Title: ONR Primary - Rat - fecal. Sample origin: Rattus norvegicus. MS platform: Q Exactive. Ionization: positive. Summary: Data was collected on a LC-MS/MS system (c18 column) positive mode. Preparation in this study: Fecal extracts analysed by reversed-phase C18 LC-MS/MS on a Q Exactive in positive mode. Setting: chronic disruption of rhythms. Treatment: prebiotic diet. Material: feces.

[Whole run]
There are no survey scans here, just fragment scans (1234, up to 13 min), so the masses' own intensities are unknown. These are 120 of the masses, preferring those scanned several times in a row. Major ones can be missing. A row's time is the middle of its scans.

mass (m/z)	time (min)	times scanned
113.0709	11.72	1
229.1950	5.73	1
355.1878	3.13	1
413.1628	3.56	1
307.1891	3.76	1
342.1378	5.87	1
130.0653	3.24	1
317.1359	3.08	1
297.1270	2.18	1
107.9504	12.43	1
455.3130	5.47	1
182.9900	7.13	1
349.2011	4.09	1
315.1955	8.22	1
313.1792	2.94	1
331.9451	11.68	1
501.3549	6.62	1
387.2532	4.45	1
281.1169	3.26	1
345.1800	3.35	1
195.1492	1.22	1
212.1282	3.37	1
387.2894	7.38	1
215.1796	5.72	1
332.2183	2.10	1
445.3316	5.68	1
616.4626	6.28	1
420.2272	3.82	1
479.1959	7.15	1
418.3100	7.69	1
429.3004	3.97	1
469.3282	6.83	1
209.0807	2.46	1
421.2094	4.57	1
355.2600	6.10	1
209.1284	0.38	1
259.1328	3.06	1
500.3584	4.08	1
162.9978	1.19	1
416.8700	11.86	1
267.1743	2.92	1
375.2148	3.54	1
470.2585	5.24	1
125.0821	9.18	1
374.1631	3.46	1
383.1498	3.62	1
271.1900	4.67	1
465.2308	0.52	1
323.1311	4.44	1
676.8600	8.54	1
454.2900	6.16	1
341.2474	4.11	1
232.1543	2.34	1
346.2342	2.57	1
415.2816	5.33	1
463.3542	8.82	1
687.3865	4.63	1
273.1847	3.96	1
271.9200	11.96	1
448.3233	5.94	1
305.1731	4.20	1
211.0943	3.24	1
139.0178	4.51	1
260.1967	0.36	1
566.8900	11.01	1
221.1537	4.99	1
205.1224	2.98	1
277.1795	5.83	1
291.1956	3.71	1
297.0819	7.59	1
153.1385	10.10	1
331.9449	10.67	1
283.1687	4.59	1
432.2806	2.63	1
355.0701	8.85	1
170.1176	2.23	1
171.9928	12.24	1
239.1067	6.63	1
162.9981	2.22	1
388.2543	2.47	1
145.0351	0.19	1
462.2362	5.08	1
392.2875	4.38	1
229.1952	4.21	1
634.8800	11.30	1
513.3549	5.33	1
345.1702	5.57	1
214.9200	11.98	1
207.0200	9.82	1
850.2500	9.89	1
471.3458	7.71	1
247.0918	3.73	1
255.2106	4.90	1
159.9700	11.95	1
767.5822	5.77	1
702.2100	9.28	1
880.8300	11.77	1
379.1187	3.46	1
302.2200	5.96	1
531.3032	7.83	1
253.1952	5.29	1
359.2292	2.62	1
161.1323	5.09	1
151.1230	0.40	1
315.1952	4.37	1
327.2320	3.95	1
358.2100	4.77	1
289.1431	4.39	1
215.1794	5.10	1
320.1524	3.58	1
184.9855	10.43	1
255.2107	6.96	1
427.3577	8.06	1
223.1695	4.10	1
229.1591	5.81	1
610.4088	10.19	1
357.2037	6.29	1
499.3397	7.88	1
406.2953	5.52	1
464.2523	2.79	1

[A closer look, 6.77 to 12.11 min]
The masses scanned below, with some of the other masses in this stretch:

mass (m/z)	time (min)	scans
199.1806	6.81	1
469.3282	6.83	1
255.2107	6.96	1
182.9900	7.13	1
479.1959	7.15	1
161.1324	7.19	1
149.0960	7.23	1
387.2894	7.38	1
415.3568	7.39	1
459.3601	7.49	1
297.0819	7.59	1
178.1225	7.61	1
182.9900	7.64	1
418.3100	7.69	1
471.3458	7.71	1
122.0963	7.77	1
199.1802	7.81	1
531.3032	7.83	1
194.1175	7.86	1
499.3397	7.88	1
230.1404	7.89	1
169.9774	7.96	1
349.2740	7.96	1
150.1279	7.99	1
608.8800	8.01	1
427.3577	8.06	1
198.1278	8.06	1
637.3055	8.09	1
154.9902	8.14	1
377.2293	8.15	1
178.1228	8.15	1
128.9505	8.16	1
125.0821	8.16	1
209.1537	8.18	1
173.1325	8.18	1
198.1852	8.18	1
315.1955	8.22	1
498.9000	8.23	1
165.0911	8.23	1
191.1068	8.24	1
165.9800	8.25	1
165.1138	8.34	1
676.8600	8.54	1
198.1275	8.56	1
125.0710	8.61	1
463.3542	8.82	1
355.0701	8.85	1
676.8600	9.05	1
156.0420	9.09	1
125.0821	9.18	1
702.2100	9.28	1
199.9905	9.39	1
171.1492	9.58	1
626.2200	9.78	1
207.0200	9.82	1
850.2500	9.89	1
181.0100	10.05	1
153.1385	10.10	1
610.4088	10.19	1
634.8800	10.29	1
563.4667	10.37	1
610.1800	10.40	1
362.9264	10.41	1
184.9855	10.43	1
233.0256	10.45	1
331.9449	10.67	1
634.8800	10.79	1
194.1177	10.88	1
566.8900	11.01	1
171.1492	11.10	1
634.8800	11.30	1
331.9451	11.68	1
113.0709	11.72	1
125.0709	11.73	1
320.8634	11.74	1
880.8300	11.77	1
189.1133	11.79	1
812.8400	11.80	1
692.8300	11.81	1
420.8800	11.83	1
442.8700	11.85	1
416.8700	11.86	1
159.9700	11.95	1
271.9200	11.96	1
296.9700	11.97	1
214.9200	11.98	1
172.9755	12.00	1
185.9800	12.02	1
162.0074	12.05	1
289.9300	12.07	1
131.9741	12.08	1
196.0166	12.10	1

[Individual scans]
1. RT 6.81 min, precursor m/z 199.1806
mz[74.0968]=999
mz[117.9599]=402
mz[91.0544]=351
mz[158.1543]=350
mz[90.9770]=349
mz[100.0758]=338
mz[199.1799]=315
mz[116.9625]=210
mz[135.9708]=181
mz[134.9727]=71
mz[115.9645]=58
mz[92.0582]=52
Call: Ion formula C11H23N2O+; adduct and structure open. Confidence 0.96.
Peak formulas, by exact mass: 199.1799 = C11H23N2O+ (precursor); 158.1543 = C9H20NO+ (C2H3N lost); 100.0758 = C5H10NO+ (C6H13N lost); 91.0544 = C7H7+; 74.0968 = C4H12N+

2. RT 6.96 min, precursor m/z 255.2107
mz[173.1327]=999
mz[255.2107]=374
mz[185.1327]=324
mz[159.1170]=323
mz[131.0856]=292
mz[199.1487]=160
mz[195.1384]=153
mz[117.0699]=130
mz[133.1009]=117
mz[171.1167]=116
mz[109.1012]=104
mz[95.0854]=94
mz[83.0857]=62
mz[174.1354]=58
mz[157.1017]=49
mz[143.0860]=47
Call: Ion formula C19H27+; adduct and structure open. Confidence 1.00.
Candidates, with the chance of each: 18-Norabieta-8,11,13-trien-4-ol, CC(C)c1ccc2c(c1)CCC1C(C)(O)CCCC21C as [M+H-H2O]+, p=0.31; C=C1CCCC2(C)c3ccc(C(C)C)cc3CCC12 as [M+H]+, p=0.17; CC1=CCC2(C)c3ccc(C(C)C)cc3CCC2C1 as [M+H]+, p=0.04; not listed, p=0.48
Peak formulas, by exact mass: 255.2107 = C19H27+ (precursor); 199.1487 = C15H19+ (C4H8 lost); 185.1327 = C14H17+ (C5H10 lost); 173.1327 = C13H17+ (C6H10 lost); 171.1167 = C13H15+ (C6H12 lost); 159.1170 = C12H15+ (C7H12 lost); 157.1017 = C12H13+ (C7H14 lost); 143.0860 = C11H11+; 133.1009 = C10H13+; 131.0856 = C10H11+; 117.0699 = C9H9+; 109.1012 = C8H13+; 95.0854 = C7H11+; 83.0857 = C6H11+

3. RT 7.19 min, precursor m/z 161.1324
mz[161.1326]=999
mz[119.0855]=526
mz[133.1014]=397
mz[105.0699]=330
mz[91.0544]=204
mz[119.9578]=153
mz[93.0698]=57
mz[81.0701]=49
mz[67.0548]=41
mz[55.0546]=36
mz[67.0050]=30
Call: Ion formula C12H17+; adduct and structure open. Confidence 1.00.
Peak formulas, by exact mass: 161.1326 = C12H17+ (precursor); 133.1014 = C10H13+ (C2H4 lost); 119.0855 = C9H11+ (C3H6 lost); 105.0699 = C8H9+ (C4H8 lost); 93.0698 = C7H9+ (C5H8 lost); 91.0544 = C7H7+ (C5H10 lost); 81.0701 = C6H9+ (C6H8 lost); 67.0548 = C5H7+ (C7H10 lost); 55.0546 = C4H7+

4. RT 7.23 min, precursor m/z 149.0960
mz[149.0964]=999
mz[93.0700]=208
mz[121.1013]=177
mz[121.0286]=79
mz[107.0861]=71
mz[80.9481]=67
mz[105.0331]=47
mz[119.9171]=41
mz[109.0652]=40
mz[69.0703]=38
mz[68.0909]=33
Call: Ion formula C10H13O+; adduct and structure open. Confidence 1.00.
Peak formulas, by exact mass: 149.0964 = C10H13O+ (precursor); 121.1013 = C9H13+ (CO lost); 109.0652 = C7H9O+ (C3H4 lost); 107.0861 = C8H11+ (C2H2O lost); 105.0331 = C7H5O+ (C3H8 lost); 93.0700 = C7H9+ (C3H4O lost); 69.0703 = C5H9+ (C5H4O lost)

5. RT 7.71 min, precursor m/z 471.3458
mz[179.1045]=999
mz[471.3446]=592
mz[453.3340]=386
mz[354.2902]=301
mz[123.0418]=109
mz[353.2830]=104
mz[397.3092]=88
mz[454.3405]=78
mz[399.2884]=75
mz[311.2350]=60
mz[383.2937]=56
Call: No confident formula. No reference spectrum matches.

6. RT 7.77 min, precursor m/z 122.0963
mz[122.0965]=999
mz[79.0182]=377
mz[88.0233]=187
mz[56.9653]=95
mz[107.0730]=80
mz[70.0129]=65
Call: Ion formula C8H12N+; adduct and structure open. This scan alone may not settle the call.

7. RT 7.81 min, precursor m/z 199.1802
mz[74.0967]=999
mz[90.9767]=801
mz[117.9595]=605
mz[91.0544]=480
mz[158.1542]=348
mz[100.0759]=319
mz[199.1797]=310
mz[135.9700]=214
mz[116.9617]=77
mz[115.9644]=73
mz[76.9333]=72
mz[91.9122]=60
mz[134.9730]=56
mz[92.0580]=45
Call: Best ion formula, uncertain: C11H23N2O+. Confidence 0.61.
Peak formulas, by exact mass: 199.1797 = C11H23N2O+ (precursor); 158.1542 = C9H20NO+ (C2H3N lost); 100.0759 = C5H10NO+ (C6H13N lost); 91.0544 = C7H7+; 74.0967 = C4H12N+

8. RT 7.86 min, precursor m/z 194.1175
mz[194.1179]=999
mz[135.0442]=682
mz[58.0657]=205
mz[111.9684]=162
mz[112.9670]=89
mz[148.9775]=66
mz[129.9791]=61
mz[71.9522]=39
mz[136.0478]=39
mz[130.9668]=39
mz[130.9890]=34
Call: C11H16NO2+; most likely C11H16NO2 as [M]+. No structure assigned. Confidence 0.75.
Candidates for C11H16NO2 [M]+, with the chance of each: (4-carboxyphenyl)methyl-trimethylazanium, C[N+](C)(C)Cc1ccc(C(=O)O)cc1, p=0.53; not listed, p=0.47
Peak formulas, by exact mass: 194.1179 = C11H16NO2+ (precursor); 135.0442 = C8H7O2+ (C3H9N lost); 58.0657 = C3H8N+

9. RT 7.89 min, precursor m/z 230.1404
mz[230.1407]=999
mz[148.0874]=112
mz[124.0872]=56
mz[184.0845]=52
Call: C12H16N5+; most likely C12H15N5 as [M+H]+. No structure assigned. This scan alone may not settle the call. Confidence 0.76.
Peak formulas, by exact mass: 230.1407 = C12H16N5+ (precursor); 148.0874 = C8H10N3+ (C4H6N2 lost); 124.0872 = C6H10N3+

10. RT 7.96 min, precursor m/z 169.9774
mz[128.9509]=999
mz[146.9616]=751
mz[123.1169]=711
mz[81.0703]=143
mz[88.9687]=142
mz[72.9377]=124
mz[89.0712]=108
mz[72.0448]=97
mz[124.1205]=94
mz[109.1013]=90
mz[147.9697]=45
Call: Likely inorganic or metal-containing ion. Confidence 0.80.

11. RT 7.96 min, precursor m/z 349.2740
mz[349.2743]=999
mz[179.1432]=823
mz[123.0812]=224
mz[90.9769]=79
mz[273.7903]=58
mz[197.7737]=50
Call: Best ion formula, uncertain: C22H37O3+. Confidence 0.85.
Candidates for C22H36O3 [M+H]+, with the chance of each: 12,15-Epoxy-13,14-dimethyleicosa-10,12,14-trienoic acid, CCCCCc1oc(C=CCCCCCCCCC(=O)O)c(C)c1C, p=0.37; C=CC(C)(CCC=C(C)C)CC(=O)OOC(C)(C=C)CCC=C(C)C, p=0.05; CCCC=Cc1oc(CCCCCCCCCCC(=O)O)c(C)c1C, p=0.04; not listed, p=0.54
Peak formulas, by exact mass: 349.2743 = C22H37O3+ (precursor); 179.1432 = C12H19O+; 123.0812 = C8H11O+

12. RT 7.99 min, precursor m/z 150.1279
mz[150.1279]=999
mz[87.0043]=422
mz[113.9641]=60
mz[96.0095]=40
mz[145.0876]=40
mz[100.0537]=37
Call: Best ion formula, uncertain: C10H16N+.

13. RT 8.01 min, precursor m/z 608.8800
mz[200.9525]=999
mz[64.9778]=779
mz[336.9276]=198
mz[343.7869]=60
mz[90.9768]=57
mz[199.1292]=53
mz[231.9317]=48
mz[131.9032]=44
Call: Likely inorganic or metal-containing ion. Confidence 0.80.

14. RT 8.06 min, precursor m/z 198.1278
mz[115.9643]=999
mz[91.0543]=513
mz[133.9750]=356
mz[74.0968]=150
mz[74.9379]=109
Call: Ion formula C14H16N+; adduct and structure open. Much of the strong signal is not assigned to this ion.

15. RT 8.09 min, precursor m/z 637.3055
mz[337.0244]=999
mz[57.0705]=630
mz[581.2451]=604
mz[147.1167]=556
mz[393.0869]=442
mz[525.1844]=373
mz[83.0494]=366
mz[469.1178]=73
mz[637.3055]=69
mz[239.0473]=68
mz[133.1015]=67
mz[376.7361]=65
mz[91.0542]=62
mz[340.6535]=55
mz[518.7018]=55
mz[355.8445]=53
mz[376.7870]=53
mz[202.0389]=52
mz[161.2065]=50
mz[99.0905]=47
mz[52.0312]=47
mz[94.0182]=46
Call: Tentatively CC(C)(C)c1ccc(OP2(=O)OCC3(CO2)COP(=O)(Oc2ccc(C(C)(C)C)cc2C(C)(C)C)OC3)c(C(C)(C)C)c1 (C33H50O8P2, [M+H]+). Confidence 0.63.
Candidates for C33H50O8P2 [M+H]+, with the chance of each: CC(C)(C)c1ccc(OP2(=O)OCC3(CO2)COP(=O)(Oc2ccc(C(C)(C)C)cc2C(C)(C)C)OC3)c(C(C)(C)C)c1, p=0.63; not listed, p=0.37
Peak formulas, by exact mass: 637.3055 = C33H51O8P2+ (precursor); 581.2451 = C29H43O8P2+ (C4H8 lost); 469.1178 = C21H27O8P2+; 393.0869 = C15H23O8P2+; 337.0244 = C11H15O8P2+; 239.0473 = C11H12O4P+; 147.1167 = C11H15+; 133.1015 = C10H13+; 91.0542 = C7H7+; 83.0494 = C5H7O+; 57.0705 = C4H9+

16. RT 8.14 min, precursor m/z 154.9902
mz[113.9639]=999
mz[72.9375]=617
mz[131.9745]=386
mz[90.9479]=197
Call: Likely inorganic or metal-containing ion. Confidence 0.80.

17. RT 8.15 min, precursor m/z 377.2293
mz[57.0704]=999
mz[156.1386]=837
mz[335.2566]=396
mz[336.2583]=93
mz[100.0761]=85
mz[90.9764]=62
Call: By mass alone: 156.1386 C9H18NO+, 100.0761 C5H10NO+, 57.0704 C4H9+. No confident formula. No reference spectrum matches.

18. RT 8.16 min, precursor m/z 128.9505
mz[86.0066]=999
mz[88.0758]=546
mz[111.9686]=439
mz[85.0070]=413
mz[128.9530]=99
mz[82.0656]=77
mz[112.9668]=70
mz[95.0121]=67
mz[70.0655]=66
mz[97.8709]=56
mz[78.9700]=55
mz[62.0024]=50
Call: Best ion formula, uncertain: C2H3Cl2O2+. Much of the strong signal is not assigned to this ion.

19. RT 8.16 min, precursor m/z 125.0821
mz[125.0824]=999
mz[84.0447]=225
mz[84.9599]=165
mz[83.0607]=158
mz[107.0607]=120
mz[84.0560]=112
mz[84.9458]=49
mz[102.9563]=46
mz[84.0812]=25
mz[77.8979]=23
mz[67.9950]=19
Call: Best ion formula, uncertain: C5H9N4+.

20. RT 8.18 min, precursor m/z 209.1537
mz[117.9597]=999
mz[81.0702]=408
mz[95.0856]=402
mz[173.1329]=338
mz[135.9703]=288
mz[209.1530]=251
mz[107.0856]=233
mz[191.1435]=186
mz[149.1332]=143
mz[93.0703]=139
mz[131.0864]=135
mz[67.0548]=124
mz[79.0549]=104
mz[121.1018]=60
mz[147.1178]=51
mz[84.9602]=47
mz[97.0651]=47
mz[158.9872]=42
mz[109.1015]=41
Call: Ion formula C13H21O2+; adduct and structure open. Confidence 1.00.
Peak formulas, by exact mass: 209.1530 = C13H21O2+ (precursor); 191.1435 = C13H19O+ (H2O lost); 173.1329 = C13H17+ (2 H2O lost); 149.1332 = C11H17+ (C2H4O2 lost); 147.1178 = C11H15+ (C2H6O2 lost); 131.0864 = C10H11+; 121.1018 = C9H13+ (C4H8O2 lost); 109.1015 = C8H13+; 107.0856 = C8H11+; 97.0651 = C6H9O+; 95.0856 = C7H11+; 93.0703 = C7H9+; 81.0702 = C6H9+; 79.0549 = C6H7+; 67.0548 = C5H7+

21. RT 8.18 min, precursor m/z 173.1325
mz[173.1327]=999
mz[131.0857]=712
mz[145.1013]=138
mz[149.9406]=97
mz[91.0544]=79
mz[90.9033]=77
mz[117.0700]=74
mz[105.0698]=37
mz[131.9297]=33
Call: Ion formula C13H17+; adduct and structure open. Confidence 0.99.
Peak formulas, by exact mass: 173.1327 = C13H17+ (precursor); 145.1013 = C11H13+ (C2H4 lost); 131.0857 = C10H11+ (C3H6 lost); 117.0700 = C9H9+ (C4H8 lost); 105.0698 = C8H9+ (C5H8 lost); 91.0544 = C7H7+ (C6H10 lost)

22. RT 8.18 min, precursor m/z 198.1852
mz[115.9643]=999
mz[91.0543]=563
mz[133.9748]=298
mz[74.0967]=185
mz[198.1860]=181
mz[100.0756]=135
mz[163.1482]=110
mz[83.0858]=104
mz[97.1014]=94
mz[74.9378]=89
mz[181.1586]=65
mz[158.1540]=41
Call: Ion formula C12H24NO+; adduct and structure open. Much of the strong signal is not assigned to this ion.

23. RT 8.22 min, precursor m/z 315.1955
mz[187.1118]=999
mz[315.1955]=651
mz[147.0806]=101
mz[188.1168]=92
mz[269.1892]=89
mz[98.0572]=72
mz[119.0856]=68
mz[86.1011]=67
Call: [M+H]+ of C20H26O3; probably CC(C)c1ccc2c(c1)C(=O)CC1C(C)(C(=O)O)CCCC21C or a near isomer. Confidence 0.89.
Candidates for C20H26O3 [M+H]+, with the chance of each: CC(C)c1ccc2c(c1)C(=O)CC1C(C)(C(=O)O)CCCC21C, p=0.36; CC(C)c1ccc2c(c1)C(=O)CC1C(C)(C)CCCC21C(=O)O, p=0.06; CC(C)c1ccc2c(c1)C(=O)CC1C(C)(OC=O)CCCC21C, p=0.05; CC(C)c1ccc2c(c1)CC(=O)C1C(C)(C(=O)O)CCCC21C, p=0.04; CC(C)c1ccc2c(c1)C(=O)CC1(C)C(C(=O)O)CCCC21C, p=0.04; not listed, p=0.45
Peak formulas, by exact mass: 315.1955 = C20H27O3+ (precursor); 187.1118 = C13H15O+; 147.0806 = C10H11O+; 119.0856 = C9H11+

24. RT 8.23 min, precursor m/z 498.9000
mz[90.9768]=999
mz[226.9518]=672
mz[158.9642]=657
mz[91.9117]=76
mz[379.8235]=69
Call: Likely salt cluster ion. Confidence 0.96.

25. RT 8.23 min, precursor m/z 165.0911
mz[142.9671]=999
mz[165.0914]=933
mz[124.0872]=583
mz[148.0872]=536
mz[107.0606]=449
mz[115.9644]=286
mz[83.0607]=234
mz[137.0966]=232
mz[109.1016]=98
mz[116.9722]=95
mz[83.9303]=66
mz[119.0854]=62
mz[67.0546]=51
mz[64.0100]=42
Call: Ion formula C10H13O2+; adduct and structure open.

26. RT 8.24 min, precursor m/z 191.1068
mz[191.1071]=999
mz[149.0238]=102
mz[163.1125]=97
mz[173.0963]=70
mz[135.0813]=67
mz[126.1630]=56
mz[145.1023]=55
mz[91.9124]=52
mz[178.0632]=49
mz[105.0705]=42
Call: C12H15O2+; most likely C12H14O2 as [M+H]+. No structure assigned. Confidence 0.96.
Candidates for C12H14O2 [M+H]+, with the chance of each: Ligustilide, CCCC=C1OC(=O)C2=C1CCC=C2, p=0.49; 5,8a-dimethyl-7,8-dihydro-2H-naphthalene-1,6-dione, CC1=C2C=CCC(=O)C2(C)CCC1=O, p=0.11; 7a-prop-2-enyl-2,3,6,7-tetrahydroindene-1,5-dione, C=CCC12CCC(=O)C=C1CCC2=O, p=0.04; not listed, p=0.36
Peak formulas, by exact mass: 191.1071 = C12H15O2+ (precursor); 173.0963 = C12H13O+ (H2O lost); 163.1125 = C11H15O+ (CO lost); 145.1023 = C11H13+ (CH2O2 lost); 135.0813 = C9H11O+ (C3H4O lost); 105.0705 = C8H9+ (C4H6O2 lost)

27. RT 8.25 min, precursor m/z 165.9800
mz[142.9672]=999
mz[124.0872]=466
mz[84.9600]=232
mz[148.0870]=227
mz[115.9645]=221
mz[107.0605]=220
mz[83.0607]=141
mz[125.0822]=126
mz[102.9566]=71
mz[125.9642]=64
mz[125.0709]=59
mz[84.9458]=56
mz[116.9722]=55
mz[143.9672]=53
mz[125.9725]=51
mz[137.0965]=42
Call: Likely inorganic or metal-containing ion. This scan alone may not settle the call. Confidence 0.78.

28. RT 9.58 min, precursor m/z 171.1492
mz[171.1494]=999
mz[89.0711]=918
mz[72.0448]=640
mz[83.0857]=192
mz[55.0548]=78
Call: C9H19N2O+; most likely C9H18N2O as [M+H]+. No structure assigned. Confidence 0.90.
Candidates for C9H18N2O [M+H]+, with the chance of each: 3-Cyclohexyl-1,1-dimethylurea, CN(C)C(=O)NC1CCCCC1, p=0.28; not listed, p=0.72
Peak formulas, by exact mass: 171.1494 = C9H19N2O+ (precursor); 89.0711 = C3H9N2O+ (C6H10 lost); 83.0857 = C6H11+ (C3H8N2O lost); 72.0448 = C3H6NO+ (C6H13N lost); 55.0548 = C4H7+

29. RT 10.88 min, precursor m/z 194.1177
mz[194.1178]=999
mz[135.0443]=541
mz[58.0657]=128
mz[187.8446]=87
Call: C11H16NO2+; most likely C11H15NO2 as [M+H]+. No structure assigned. Confidence 0.92.
Candidates for C11H15NO2 [M+H]+, with the chance of each: 1,3-Benzodioxolylbutanamine, CCC(N)Cc1ccc2c(c1)OCO2, p=0.11; CNC(C)Cc1cccc(C(=O)O)c1 (in silico), p=0.10; 3-[[ethyl(methyl)amino]methyl]benzoic acid, CCN(C)Cc1cccc(C(=O)O)c1, p=0.04; not listed, p=0.75
Peak formulas, by exact mass: 194.1178 = C11H16NO2+ (precursor); 135.0443 = C8H7O2+ (C3H9N lost); 58.0657 = C3H8N+

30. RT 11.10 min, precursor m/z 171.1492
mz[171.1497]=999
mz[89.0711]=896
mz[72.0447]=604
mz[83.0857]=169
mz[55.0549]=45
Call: C9H19N2O+; most likely C9H18N2O as [M+H]+. No structure assigned. Confidence 0.91.
Candidates for C9H18N2O [M+H]+, with the chance of each: 3-Cyclohexyl-1,1-dimethylurea, CN(C)C(=O)NC1CCCCC1, p=0.28; not listed, p=0.72
Peak formulas, by exact mass: 171.1497 = C9H19N2O+ (precursor); 89.0711 = C3H9N2O+ (C6H10 lost); 83.0857 = C6H11+ (C3H8N2O lost); 72.0447 = C3H6NO+ (C6H13N lost); 55.0549 = C4H7+

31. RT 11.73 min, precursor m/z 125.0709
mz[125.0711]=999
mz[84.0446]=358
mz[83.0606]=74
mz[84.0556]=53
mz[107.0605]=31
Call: Ion formula C6H9N2O+; adduct and structure open. Confidence 1.00.
Peak formulas, by exact mass: 125.0711 = C6H9N2O+ (precursor); 107.0605 = C6H7N2+ (H2O lost); 84.0446 = C4H6NO+ (C2H3N lost); 83.0606 = C4H7N2+ (C2H2O lost)

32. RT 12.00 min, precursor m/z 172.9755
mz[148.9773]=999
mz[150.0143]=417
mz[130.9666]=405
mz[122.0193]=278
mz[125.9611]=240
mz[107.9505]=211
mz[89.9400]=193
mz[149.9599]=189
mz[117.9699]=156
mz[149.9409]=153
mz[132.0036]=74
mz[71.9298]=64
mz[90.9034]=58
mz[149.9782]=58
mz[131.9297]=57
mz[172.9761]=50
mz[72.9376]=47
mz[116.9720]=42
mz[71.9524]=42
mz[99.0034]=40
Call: Likely inorganic or metal-containing ion. Confidence 0.80.

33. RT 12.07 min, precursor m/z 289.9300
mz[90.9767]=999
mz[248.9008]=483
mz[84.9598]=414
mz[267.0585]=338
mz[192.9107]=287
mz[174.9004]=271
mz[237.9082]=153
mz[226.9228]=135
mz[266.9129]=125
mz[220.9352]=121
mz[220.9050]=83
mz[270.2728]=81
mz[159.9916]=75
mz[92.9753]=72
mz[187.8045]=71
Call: Likely inorganic or metal-containing ion. Confidence 0.80.

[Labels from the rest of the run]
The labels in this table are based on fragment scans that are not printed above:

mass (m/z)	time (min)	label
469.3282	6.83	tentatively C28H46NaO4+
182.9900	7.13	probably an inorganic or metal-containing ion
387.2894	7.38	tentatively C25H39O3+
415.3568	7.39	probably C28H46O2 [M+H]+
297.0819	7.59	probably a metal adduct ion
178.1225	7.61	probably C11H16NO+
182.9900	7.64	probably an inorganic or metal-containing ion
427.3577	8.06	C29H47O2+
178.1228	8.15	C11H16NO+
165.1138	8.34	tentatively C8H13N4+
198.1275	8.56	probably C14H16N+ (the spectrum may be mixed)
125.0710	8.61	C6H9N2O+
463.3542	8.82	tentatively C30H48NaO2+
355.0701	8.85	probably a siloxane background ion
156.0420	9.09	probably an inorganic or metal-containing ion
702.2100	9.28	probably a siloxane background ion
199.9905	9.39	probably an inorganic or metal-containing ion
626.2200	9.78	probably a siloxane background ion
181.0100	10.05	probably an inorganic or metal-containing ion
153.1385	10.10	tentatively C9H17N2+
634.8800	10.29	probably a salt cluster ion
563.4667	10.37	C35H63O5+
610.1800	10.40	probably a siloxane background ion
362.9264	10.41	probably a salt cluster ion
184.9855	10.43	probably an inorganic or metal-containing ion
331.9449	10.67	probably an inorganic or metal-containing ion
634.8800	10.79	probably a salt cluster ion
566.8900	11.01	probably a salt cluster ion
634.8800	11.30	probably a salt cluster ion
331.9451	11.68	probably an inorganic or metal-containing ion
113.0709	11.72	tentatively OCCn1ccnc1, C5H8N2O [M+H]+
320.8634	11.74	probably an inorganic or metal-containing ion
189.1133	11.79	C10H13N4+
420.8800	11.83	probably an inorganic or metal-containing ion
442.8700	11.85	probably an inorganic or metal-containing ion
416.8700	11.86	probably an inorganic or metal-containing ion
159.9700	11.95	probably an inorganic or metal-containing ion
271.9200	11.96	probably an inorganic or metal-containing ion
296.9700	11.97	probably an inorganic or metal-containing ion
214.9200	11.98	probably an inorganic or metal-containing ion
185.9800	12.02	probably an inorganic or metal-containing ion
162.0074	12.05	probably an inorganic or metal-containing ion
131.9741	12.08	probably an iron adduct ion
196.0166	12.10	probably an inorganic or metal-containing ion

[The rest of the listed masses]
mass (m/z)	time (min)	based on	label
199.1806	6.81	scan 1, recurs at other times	C11H23N2O+ (perhaps background, or a peak's tail)
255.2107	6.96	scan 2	C19H27+
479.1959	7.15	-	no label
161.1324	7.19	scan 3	C12H17+
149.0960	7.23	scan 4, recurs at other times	C10H13O+ (perhaps background, or a peak's tail)
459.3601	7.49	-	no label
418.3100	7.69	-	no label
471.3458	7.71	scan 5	no label
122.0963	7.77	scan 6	probably C8H12N+
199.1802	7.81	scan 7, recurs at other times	tentatively C11H23N2O+ (perhaps background, or a peak's tail)
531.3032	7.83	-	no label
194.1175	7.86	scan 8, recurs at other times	probably C11H16NO2 [M]+ (perhaps background, or a peak's tail)
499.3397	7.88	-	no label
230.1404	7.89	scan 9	probably C12H15N5 [M+H]+
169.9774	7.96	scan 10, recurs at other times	probably an inorganic or metal-containing ion (perhaps background, or a peak's tail)
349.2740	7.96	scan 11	tentatively C22H37O3+
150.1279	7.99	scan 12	tentatively C10H16N+
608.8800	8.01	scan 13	probably an inorganic or metal-containing ion
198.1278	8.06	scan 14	probably C14H16N+ (the spectrum may be mixed)
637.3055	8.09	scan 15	tentatively CC(C)(C)c1ccc(OP2(=O)OCC3(CO2)COP(=O)(Oc2ccc(C(C)(C)C)cc2C(C)(C)C)OC3)c(C(C)(C)C)c1, C33H50O8P2 [M+H]+, usually a lab contaminant
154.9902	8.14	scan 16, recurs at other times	probably an inorganic or metal-containing ion (perhaps background, or a peak's tail)
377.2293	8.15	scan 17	no label
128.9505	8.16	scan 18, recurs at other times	tentatively C2H3Cl2O2+ (the spectrum may be mixed) (perhaps background, or a peak's tail)
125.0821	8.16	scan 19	tentatively C5H9N4+
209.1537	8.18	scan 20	C13H21O2+
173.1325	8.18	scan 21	C13H17+
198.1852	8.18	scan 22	probably C12H24NO+ (the spectrum may be mixed)
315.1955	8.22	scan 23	likely CC(C)c1ccc2c(c1)C(=O)CC1C(C)(C(=O)O)CCCC21C or an isomer, C20H26O3 [M+H]+
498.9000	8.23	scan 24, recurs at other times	probably a salt cluster ion (perhaps background, or a peak's tail)
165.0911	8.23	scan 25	probably C10H13O2+
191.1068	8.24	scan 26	probably C12H14O2 [M+H]+
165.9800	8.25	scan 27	probably an inorganic or metal-containing ion
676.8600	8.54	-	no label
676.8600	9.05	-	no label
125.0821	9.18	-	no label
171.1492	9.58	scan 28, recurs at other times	probably C9H18N2O [M+H]+ (perhaps background, or a peak's tail)
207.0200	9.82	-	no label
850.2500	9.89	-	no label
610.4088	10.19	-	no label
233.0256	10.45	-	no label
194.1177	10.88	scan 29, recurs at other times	probably C11H15NO2 [M+H]+ (perhaps background, or a peak's tail)
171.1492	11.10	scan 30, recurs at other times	probably C9H18N2O [M+H]+ (perhaps background, or a peak's tail)
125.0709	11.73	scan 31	C6H9N2O+
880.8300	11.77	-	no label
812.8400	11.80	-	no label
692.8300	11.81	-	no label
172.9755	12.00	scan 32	probably an inorganic or metal-containing ion
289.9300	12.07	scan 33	probably an inorganic or metal-containing ion